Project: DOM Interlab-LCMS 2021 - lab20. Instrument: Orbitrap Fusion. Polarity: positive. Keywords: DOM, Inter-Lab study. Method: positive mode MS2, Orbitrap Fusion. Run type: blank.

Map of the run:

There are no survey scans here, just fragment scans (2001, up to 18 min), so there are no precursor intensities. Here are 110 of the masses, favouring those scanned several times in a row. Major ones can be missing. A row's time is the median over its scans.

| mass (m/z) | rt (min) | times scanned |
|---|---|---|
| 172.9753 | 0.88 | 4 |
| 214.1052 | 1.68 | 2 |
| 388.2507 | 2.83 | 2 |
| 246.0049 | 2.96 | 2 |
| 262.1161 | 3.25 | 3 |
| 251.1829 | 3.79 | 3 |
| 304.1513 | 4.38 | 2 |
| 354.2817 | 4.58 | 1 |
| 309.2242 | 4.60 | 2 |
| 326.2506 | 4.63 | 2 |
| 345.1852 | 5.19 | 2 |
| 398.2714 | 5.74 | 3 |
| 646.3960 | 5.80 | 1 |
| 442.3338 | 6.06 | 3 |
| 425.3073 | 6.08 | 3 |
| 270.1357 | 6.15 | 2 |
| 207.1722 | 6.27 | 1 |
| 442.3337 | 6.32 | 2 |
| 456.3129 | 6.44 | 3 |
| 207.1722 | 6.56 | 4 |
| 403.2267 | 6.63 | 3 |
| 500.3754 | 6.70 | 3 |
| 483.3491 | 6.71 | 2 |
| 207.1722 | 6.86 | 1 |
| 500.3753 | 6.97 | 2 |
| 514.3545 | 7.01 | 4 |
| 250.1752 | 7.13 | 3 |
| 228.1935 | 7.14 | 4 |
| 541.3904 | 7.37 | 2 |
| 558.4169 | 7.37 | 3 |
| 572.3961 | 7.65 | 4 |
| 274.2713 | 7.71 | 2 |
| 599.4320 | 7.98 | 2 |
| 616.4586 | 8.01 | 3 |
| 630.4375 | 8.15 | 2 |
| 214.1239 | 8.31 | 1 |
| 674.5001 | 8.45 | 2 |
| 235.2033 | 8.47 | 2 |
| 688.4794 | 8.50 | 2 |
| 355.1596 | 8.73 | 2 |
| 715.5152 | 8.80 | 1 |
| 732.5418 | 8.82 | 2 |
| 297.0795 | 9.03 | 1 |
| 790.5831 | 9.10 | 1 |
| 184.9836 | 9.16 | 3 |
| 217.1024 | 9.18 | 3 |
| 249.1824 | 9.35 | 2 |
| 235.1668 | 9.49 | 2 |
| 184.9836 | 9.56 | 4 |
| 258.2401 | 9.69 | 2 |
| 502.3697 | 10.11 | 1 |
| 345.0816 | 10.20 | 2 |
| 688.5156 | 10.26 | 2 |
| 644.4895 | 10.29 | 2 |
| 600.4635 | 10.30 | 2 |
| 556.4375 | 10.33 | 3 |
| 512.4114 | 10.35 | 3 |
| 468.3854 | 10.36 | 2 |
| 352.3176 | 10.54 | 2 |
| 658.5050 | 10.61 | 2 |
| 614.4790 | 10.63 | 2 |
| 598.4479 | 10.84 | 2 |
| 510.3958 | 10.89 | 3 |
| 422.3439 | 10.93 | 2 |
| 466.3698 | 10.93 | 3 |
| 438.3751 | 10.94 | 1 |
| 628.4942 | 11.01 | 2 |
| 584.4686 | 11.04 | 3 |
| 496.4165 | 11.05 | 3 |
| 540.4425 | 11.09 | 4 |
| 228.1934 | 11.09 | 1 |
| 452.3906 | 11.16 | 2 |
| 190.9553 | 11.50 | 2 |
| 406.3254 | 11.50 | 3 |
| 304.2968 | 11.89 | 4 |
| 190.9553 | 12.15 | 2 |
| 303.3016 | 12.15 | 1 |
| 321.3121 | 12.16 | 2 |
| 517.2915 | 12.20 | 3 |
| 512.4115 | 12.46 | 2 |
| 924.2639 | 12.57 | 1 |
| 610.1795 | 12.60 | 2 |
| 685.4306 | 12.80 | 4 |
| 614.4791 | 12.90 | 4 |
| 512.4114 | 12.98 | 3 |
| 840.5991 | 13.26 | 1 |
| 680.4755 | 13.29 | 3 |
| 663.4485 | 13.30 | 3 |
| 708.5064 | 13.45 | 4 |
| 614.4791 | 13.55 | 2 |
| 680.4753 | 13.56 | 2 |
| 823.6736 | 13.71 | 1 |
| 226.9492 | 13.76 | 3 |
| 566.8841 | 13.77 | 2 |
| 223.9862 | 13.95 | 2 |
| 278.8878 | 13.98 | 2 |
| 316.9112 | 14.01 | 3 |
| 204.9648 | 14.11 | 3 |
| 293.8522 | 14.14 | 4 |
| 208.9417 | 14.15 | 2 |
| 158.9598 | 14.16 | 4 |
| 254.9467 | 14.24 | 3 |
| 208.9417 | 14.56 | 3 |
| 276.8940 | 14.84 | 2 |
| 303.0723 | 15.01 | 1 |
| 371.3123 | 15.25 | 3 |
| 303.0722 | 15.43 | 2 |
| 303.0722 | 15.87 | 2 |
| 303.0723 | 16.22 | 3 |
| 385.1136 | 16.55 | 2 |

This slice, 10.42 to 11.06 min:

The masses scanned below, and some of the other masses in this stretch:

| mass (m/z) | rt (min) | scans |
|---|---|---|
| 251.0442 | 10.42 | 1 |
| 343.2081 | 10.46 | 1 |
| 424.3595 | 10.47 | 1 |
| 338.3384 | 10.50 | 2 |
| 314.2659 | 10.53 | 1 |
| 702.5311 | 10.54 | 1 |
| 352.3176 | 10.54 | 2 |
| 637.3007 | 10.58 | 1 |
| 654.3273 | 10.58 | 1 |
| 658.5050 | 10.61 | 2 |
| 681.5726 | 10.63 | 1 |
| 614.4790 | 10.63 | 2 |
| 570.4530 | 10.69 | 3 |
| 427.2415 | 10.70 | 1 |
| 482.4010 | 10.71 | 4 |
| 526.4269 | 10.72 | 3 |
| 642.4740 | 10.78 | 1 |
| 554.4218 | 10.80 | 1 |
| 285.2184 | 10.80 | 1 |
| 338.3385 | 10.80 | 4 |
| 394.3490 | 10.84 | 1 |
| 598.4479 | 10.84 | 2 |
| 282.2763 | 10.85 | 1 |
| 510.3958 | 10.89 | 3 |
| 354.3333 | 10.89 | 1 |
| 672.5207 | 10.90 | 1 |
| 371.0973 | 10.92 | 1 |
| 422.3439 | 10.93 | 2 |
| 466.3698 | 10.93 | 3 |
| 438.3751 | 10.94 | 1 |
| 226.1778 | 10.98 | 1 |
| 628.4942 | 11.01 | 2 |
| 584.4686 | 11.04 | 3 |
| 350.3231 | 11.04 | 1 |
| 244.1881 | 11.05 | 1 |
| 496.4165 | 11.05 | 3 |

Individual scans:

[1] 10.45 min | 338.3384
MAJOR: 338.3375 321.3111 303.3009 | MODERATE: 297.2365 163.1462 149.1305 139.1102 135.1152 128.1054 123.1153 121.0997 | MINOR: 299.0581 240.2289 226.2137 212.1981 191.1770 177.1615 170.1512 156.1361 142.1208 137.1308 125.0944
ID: Likely the lipid FA 22:1 amide (C22H43NO, [M+H]+).
Fragment ions:
- 121.0997: C9H13+
- 123.1153: C9H15+
- 125.0944: C8H13O+
- 128.1054: C7H14NO+
- 135.1152: C10H15+
- 137.1308: C10H17+
- 139.1102: C9H15O+
- 142.1208: C8H16NO+
- 149.1305: C11H17+
- 156.1361: C9H18NO+
- 163.1462: C12H19+
- 170.1512: C10H20NO+
- 177.1615: C13H21+
- 212.1981: C13H26NO+
- 226.2137: C14H28NO+
- 240.2289: C15H30NO+
- 303.3009: C22H39+
- 321.3111: C22H41O+
- 338.3375: C22H44NO+ (precursor)

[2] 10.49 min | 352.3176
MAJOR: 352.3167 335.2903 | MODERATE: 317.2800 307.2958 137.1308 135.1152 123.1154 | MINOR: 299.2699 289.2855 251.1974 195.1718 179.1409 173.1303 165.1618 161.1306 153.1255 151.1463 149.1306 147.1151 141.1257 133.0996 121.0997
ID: Ion formula C22H42NO2+; adduct and structure open.
Fragment ions:
- 121.0997: C9H13+
- 123.1154: C9H15+
- 135.1152: C10H15+
- 137.1308: C10H17+
- 161.1306: C12H17+
- 195.1718: C13H23O+
- 251.1974: C16H27O2+
- 299.2699: C22H35+
- 307.2958: C21H39O+
- 317.2800: C22H37O+
- 335.2903: C22H39O2+
- 352.3167: C22H42NO2+ (precursor)

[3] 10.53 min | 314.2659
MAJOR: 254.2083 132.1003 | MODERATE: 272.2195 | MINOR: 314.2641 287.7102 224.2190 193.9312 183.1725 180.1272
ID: Likely formula C18H35NO3 ([M+H]+, ion C18H36NO3+). Likely class: Carboxylic acids and derivatives.
Fragment ions:
- 132.1003: C6H14NO2+
- 254.2083: C15H28NO2+
- 272.2195: C15H30NO3+
- 314.2641: C18H36NO3+ (precursor)

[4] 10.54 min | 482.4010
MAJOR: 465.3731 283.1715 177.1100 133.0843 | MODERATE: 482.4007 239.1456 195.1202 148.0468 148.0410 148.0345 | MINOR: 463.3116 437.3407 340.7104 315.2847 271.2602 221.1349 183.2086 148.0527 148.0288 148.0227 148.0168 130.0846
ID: Likely formula C25H52O7 ([M+NH4]+, ion C25H56NO7+).
Fragment ions:
- 195.1202: C8H19O5+
- 239.1456: C10H23O6+
- 283.1715: C12H27O7+
- 465.3731: C25H53O7+
- 482.4007: C25H56NO7+ (precursor)
Candidates for C25H52O7 [M+NH4]+, with the chance of each:
- 0.20 CCCCCCCCCCCCCOCCOCCOCCOCCOCCOCCO
- 0.10 CCCCCCCCCCCC(C)OCCOCCOCCOCCOCCOCCO (in silico)
- 0.70 something else

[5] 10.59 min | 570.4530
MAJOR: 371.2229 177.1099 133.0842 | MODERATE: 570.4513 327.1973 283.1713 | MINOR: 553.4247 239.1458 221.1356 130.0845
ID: Likely formula C29H60O9 ([M+NH4]+, ion C29H64NO9+).
Fragment ions:
- 133.0842: C6H13O3+
- 177.1099: C8H17O4+
- 221.1356: C10H21O5+
- 283.1713: C12H27O7+
- 327.1973: C14H31O8+
- 371.2229: C16H35O9+
- 553.4247: C29H61O9+
- 570.4513: C29H64NO9+ (precursor)
Candidates for C29H60O9 [M+NH4]+, with the chance of each:
- 0.23 CCCCCCCCCCCC(C)OCCOCCOCCOCCOCCOCCOCCOCCO
- 0.06 CCCCCCCCCCCCCOCCOCCOCCOCCOCCOCCOCCOCCO
- 0.03 CCCCCCC(CCCCCC)OCCOCCOCCOCCOCCOCCOCCOCCO (in silico)
- 0.68 something else

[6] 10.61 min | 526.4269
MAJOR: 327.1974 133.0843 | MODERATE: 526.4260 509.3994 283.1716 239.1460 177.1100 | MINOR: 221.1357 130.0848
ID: Likely formula C27H56O8 ([M+NH4]+, ion C27H60NO8+).
Fragment ions:
- 239.1460: C10H23O6+
- 283.1716: C12H27O7+
- 327.1974: C14H31O8+
- 509.3994: C27H57O8+
- 526.4260: C27H60NO8+ (precursor)

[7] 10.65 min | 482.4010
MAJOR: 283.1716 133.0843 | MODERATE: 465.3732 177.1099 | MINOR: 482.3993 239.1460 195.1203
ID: Likely formula C25H52O7 ([M+NH4]+, ion C25H56NO7+). Likely class: Organooxygen compounds.
Fragment ions:
- 195.1203: C8H19O5+
- 239.1460: C10H23O6+
- 283.1716: C12H27O7+
- 465.3732: C25H53O7+
- 482.3993: C25H56NO7+ (precursor)
Candidates for C25H52O7 [M+NH4]+, with the chance of each:
- 0.24 CCCCCCCCCCCCCOCCOCCOCCOCCOCCOCCO
- 0.08 CCCCCCCCCCCC(C)OCCOCCOCCOCCOCCOCCO (in silico)
- 0.68 something else

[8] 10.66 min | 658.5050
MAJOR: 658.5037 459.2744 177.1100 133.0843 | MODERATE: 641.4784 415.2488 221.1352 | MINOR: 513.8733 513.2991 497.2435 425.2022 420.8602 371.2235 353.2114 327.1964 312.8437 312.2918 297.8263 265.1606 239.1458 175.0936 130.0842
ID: Tentative composition C33H72NO11+.
Fragment ions:
- 133.0843: C6H13O3+
- 177.1100: C8H17O4+
- 221.1352: C10H21O5+
- 239.1458: C10H23O6+
- 371.2235: C16H35O9+
- 415.2488: C18H39O10+
- 459.2744: C20H43O11+
- 658.5037: C33H72NO11+ (precursor)
Candidates for C33H68O11 [M+NH4]+, with the chance of each:
- 0.28 CCCCCCCCCCCC(C)OCCOCCOCCOCCOCCOCCOCCOCCOCCOCCO
- 0.10 C13-Alcohol-10-ethoxylate, CCCCCCCCCCCCCOCCOCCOCCOCCOCCOCCOCCOCCOCCOCCO
- 0.62 something else

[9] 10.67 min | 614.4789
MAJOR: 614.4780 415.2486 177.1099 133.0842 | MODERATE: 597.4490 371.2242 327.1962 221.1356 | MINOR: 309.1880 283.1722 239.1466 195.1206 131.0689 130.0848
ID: Likely formula C31H64O10 ([M+NH4]+, ion C31H68NO10+).
Fragment ions:
- 133.0842: C6H13O3+
- 177.1099: C8H17O4+
- 221.1356: C10H21O5+
- 283.1722: C12H27O7+
- 371.2242: C16H35O9+
- 415.2486: C18H39O10+
- 597.4490: C31H65O10+
- 614.4780: C31H68NO10+ (precursor)
Candidates for C31H64O10 [M+NH4]+, with the chance of each:
- 0.05 CCCCCCCCCCCCCOCCOCCOCCOCCOCCOCCOCCOCCOCCO
- 0.05 CCCCCCCC(CCCCC)OCCOCCOCCOCCOCCOCCOCCOCCOCCO
- 0.03 CCCCCCCCCCCC(C)OCCOCCOCCOCCOCCOCCOCCOCCOCCO (in silico)
- 0.87 something else

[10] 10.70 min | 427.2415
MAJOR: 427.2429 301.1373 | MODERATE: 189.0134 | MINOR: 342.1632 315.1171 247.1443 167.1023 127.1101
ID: Likely formula C24H36O5 ([M+Na]+, ion C24H36NaO5+).
Fragment ions:
- 127.1101: C8H15O+
- 167.1023: C8H16NaO2+
- 189.0134: C8H6NaO4+
- 301.1373: C16H22NaO4+
- 315.1171: C16H20NaO5+
- 427.2429: C24H36NaO5+ (precursor)
Candidates for C24H36O5 [M+Na]+, with the chance of each:
- 0.11 2-O-octanoyl 1-O-octyl benzene-1,2-dicarboxylate, CCCCCCCCOC(=O)c1ccccc1C(=O)OC(=O)CCCCCCC
- 0.06 CCCCC(CC)COC(=O)c1ccccc1C(=O)OCC(CC)CCC(C)=O (in silico)
- 0.83 something else

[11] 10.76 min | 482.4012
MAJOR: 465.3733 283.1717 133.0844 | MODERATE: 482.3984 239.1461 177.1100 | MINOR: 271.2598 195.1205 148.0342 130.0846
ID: Likely formula C25H52O7 ([M+NH4]+, ion C25H56NO7+). Likely class: Organooxygen compounds.
Fragment ions:
- 195.1205: C8H19O5+
- 239.1461: C10H23O6+
- 283.1717: C12H27O7+
- 465.3733: C25H53O7+
- 482.3984: C25H56NO7+ (precursor)
Candidates for C25H52O7 [M+NH4]+, with the chance of each:
- 0.24 CCCCCCCCCCCCCOCCOCCOCCOCCOCCOCCO
- 0.08 CCCCCCCCCCCC(C)OCCOCCOCCOCCOCCOCCO (in silico)
- 0.68 something else

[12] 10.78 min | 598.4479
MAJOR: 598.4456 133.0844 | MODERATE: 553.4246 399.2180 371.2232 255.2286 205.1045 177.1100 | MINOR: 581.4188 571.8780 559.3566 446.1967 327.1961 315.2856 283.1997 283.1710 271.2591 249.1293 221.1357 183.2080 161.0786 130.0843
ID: Tentative composition C30H64NO10+. A better scan would help confirm this.
Fragment ions:
- 133.0844: C6H13O3+
- 161.0786: C7H13O4+
- 177.1100: C8H17O4+
- 205.1045: C9H17O5+
- 221.1357: C10H21O5+
- 255.2286: C16H31O2+
- 271.2591: C17H35O2+
- 283.1710: C12H27O7+
- 315.2856: C19H39O3+
- 371.2232: C16H35O9+
- 399.2180: C17H35O10+
- 553.4246: C29H61O9+
- 581.4188: C30H61O10+
- 598.4456: C30H64NO10+ (precursor)
Candidates for C30H60O10 [M+NH4]+, with the chance of each:
- 0.39 CCCCCCCCCCCCCC(=O)OCCOCCOCCOCCOCCOCCOCCOCCO
- 0.61 something else

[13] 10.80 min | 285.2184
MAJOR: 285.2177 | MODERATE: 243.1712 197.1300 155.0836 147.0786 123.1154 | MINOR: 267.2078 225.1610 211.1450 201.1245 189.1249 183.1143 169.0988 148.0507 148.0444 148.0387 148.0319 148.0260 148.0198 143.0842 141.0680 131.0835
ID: Likely formula C20H28O ([M+H]+, ion C20H29O+).
Fragment ions:
- 123.1154: C9H15+
- 131.0835: C10H11+
- 141.0680: C11H9+
- 143.0842: C11H11+
- 147.0786: C10H11O+
- 155.0836: C12H11+
- 169.0988: C13H13+
- 183.1143: C14H15+
- 189.1249: C13H17O+
- 197.1300: C15H17+
- 201.1245: C14H17O+
- 211.1450: C16H19+
- 225.1610: C17H21+
- 243.1712: C17H23O+
- 267.2078: C20H27+
- 285.2177: C20H29O+ (precursor)
Candidates for C20H28O [M+H]+, with the chance of each:
- 0.49 7-Dehydroabietanone, CC(C)c1ccc2c(c1)C(=O)CC1C(C)(C)CCCC21C
- 0.51 something else

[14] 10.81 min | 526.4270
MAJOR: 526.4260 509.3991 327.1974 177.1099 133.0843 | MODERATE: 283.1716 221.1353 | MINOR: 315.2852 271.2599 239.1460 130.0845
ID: Likely formula C27H56O8 ([M+NH4]+, ion C27H60NO8+).
Fragment ions:
- 221.1353: C10H21O5+
- 239.1460: C10H23O6+
- 283.1716: C12H27O7+
- 327.1974: C14H31O8+
- 509.3991: C27H57O8+
- 526.4260: C27H60NO8+ (precursor)

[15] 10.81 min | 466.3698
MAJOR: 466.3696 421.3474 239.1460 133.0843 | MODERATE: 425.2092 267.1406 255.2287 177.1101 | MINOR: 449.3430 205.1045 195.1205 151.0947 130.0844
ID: Likely formula C24H48O7 ([M+NH4]+, ion C24H52NO7+).
Fragment ions:
- 151.0947: C6H15O4+
- 195.1205: C8H19O5+
- 239.1460: C10H23O6+
- 255.2287: C16H31O2+
- 267.1406: C11H23O7+
- 421.3474: C23H49O6+
- 466.3696: C24H52NO7+ (precursor)

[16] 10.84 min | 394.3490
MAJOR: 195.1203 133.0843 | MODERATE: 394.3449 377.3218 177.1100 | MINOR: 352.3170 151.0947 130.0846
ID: Likely formula C21H44O5 ([M+NH4]+, ion C21H48NO5+). Likely class: Organooxygen compounds.
Fragment ions:
- 151.0947: C6H15O4+
- 195.1203: C8H19O5+
- 377.3218: C21H45O5+
- 394.3449: C21H48NO5+ (precursor)
Candidates for C21H44O5 [M+NH4]+, with the chance of each:
- 0.43 2-[2-[2-(2-tridecoxyethoxy)ethoxy]ethoxy]ethanol, CCCCCCCCCCCCCOCCOCCOCCOCCO
- 0.03 2-[2-[2-(2-tridecan-7-yloxyethoxy)ethoxy]ethoxy]ethanol, CCCCCCC(CCCCCC)OCCOCCOCCOCCO
- 0.03 CCCCCCCCCCCC(C)OCCOCCOCCOCCO (in silico)
- 0.51 something else

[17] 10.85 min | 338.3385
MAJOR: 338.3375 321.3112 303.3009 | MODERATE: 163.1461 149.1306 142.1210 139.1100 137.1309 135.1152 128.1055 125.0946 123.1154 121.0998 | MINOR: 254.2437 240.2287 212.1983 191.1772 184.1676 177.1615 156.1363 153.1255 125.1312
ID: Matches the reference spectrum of FA 22:1 amide: C22H43NO, ion [M+H]+.
Fragment ions:
- 121.0998: C9H13+
- 123.1154: C9H15+
- 125.1312: C9H17+
- 128.1055: C7H14NO+
- 135.1152: C10H15+
- 137.1309: C10H17+
- 139.1100: C9H15O+
- 142.1210: C8H16NO+
- 149.1306: C11H17+
- 153.1255: C10H17O+
- 156.1363: C9H18NO+
- 163.1461: C12H19+
- 177.1615: C13H21+
- 184.1676: C11H22NO+
- 212.1983: C13H26NO+
- 240.2287: C15H30NO+
- 303.3009: C22H39+
- 321.3112: C22H41O+
- 338.3375: C22H44NO+ (precursor)

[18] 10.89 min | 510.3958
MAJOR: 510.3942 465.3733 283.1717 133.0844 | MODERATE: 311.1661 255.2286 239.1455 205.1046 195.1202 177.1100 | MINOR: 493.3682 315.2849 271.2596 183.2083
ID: Neutral losses: CH3NO to 465.3733. Small ions: 133.0844 C6H13O3+. Formula candidates: C26H56NO8+, score 0.35. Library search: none.

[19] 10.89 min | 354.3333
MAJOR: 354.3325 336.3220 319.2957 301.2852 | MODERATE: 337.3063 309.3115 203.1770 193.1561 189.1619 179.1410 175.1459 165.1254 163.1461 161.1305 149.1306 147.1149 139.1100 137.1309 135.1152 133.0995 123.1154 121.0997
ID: Ion formula C22H44NO2+; adduct and structure open.
Fragment ions:
- 121.0997: C9H13+
- 123.1154: C9H15+
- 133.0995: C10H13+
- 135.1152: C10H15+
- 137.1309: C10H17+
- 139.1100: C9H15O+
- 147.1149: C11H15+
- 149.1306: C11H17+
- 161.1305: C12H17+
- 163.1461: C12H19+
- 165.1254: C11H17O+
- 175.1459: C13H19+
- 179.1410: C12H19O+
- 189.1619: C14H21+
- 193.1561: C13H21O+
- 301.2852: C22H37+
- 309.3115: C21H41O+
- 319.2957: C22H39O+
- 336.3220: C22H42NO+
- 337.3063: C22H41O2+
- 354.3325: C22H44NO2+ (precursor)

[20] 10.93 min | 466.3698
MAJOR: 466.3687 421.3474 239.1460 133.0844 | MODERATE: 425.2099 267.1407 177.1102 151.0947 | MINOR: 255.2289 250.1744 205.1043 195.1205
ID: Likely formula C24H48O7 ([M+NH4]+, ion C24H52NO7+).
Fragment ions:
- 151.0947: C6H15O4+
- 195.1205: C8H19O5+
- 239.1460: C10H23O6+
- 267.1407: C11H23O7+
- 421.3474: C23H49O6+
- 466.3687: C24H52NO7+ (precursor)

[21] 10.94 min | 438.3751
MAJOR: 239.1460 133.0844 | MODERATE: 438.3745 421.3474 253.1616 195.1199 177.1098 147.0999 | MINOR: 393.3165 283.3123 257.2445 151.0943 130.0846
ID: Likely formula C23H48O6 ([M+NH4]+, ion C23H52NO6+).
Fragment ions:
- 147.0999: C7H15O3+
- 195.1199: C8H19O5+
- 239.1460: C10H23O6+
- 253.1616: C11H25O6+
- 421.3474: C23H49O6+
- 438.3745: C23H52NO6+ (precursor)
Candidates for C23H48O6 [M+NH4]+, with the chance of each:
- 0.16 2-[2-[2-[2-(2-tridecoxyethoxy)ethoxy]ethoxy]ethoxy]ethanol, CCCCCCCCCCCCCOCCOCCOCCOCCOCCO
- 0.12 CCCCCCCCCCCC(C)OCCOCCOCCOCCOCCO (in silico)
- 0.72 something else

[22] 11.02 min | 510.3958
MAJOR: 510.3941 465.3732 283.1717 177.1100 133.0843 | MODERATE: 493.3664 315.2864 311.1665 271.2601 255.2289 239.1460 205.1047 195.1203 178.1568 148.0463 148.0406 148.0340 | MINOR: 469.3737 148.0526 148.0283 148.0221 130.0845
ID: Neutral losses: CH3NO to 465.3732. Small ions: 133.0843 C6H13O3+. Formula candidates: C26H56NO8+, score 0.33. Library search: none.

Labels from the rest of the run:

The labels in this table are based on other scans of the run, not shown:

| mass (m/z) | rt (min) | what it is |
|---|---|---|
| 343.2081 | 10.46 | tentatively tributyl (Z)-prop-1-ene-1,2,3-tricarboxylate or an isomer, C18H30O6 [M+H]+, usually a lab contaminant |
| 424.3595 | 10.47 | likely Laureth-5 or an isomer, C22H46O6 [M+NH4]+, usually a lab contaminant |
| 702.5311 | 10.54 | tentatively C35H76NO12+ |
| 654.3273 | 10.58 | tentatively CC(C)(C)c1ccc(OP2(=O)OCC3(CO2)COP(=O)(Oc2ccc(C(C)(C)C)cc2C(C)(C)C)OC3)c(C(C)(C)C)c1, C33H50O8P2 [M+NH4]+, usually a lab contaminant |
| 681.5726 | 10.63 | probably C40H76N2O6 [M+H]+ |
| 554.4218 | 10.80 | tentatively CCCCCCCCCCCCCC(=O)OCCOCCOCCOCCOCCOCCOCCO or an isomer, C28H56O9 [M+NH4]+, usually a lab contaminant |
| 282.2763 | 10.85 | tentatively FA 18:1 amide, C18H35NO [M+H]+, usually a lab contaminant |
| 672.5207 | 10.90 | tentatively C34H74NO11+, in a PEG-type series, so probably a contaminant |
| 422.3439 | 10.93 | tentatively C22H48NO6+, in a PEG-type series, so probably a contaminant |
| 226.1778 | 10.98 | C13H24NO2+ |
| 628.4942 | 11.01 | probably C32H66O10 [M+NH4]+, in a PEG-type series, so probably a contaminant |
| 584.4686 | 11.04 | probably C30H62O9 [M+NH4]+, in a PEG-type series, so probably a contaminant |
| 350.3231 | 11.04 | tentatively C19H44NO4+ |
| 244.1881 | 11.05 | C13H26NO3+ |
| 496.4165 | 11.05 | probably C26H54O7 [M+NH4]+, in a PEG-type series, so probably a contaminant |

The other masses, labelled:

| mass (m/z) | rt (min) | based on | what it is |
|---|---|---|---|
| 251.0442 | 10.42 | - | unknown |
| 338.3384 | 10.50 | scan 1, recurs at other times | likely FA 22:1 amide, C22H43NO [M+H]+, usually a lab contaminant (perhaps background, or a peak's tail) |
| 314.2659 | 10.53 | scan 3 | probably C18H35NO3 [M+H]+ |
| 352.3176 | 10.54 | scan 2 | C22H42NO2+ |
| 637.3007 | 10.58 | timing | probably [M+H]+ of the molecule that gives 654.3273 (C33H50O8P2), usually a lab contaminant |
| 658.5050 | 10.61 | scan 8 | tentatively C33H72NO11+ |
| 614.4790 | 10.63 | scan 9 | probably C31H64O10 [M+NH4]+ |
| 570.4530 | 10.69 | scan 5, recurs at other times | probably C29H60O9 [M+NH4]+ (perhaps background, or a peak's tail) |
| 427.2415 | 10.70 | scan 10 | probably C24H36O5 [M+Na]+ |
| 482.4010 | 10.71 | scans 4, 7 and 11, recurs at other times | probably C25H52O7 [M+NH4]+ (perhaps background, or a peak's tail) |
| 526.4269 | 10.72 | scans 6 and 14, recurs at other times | probably C27H56O8 [M+NH4]+ (perhaps background, or a peak's tail) |
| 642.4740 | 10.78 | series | likely an ethoxylated polymer, one of a series 44.026 Da apart in neutral mass |
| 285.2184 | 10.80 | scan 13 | probably C20H28O [M+H]+ |
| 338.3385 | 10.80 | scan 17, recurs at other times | putatively FA 22:1 amide, C22H43NO [M+H]+, usually a lab contaminant (perhaps background, or a peak's tail) |
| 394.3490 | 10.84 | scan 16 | probably C21H44O5 [M+NH4]+ |
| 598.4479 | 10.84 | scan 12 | tentatively C30H64NO10+, in a PEG-type series, so probably a contaminant |
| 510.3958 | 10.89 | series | likely an ethoxylated polymer, one of a series 44.026 Da apart in neutral mass |
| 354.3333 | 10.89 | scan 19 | C22H44NO2+ |
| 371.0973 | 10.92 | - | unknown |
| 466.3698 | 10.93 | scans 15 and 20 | probably C24H48O7 [M+NH4]+, in a PEG-type series, so probably a contaminant |
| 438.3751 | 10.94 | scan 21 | probably C23H48O6 [M+NH4]+ |

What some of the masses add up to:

- At 10.58 min, 2 masses probably come from one molecule, tentatively CC(C)(C)c1ccc(OP2(=O)OCC3(CO2)COP(=O)(Oc2ccc(C(C)(C)C)cc2C(C)(C)C)OC3)c(C(C)(C)C)c1 (C33H50O8P2), usually a lab contaminant: 654.3273 [M+NH4]+ and 637.3007 [M+H]+.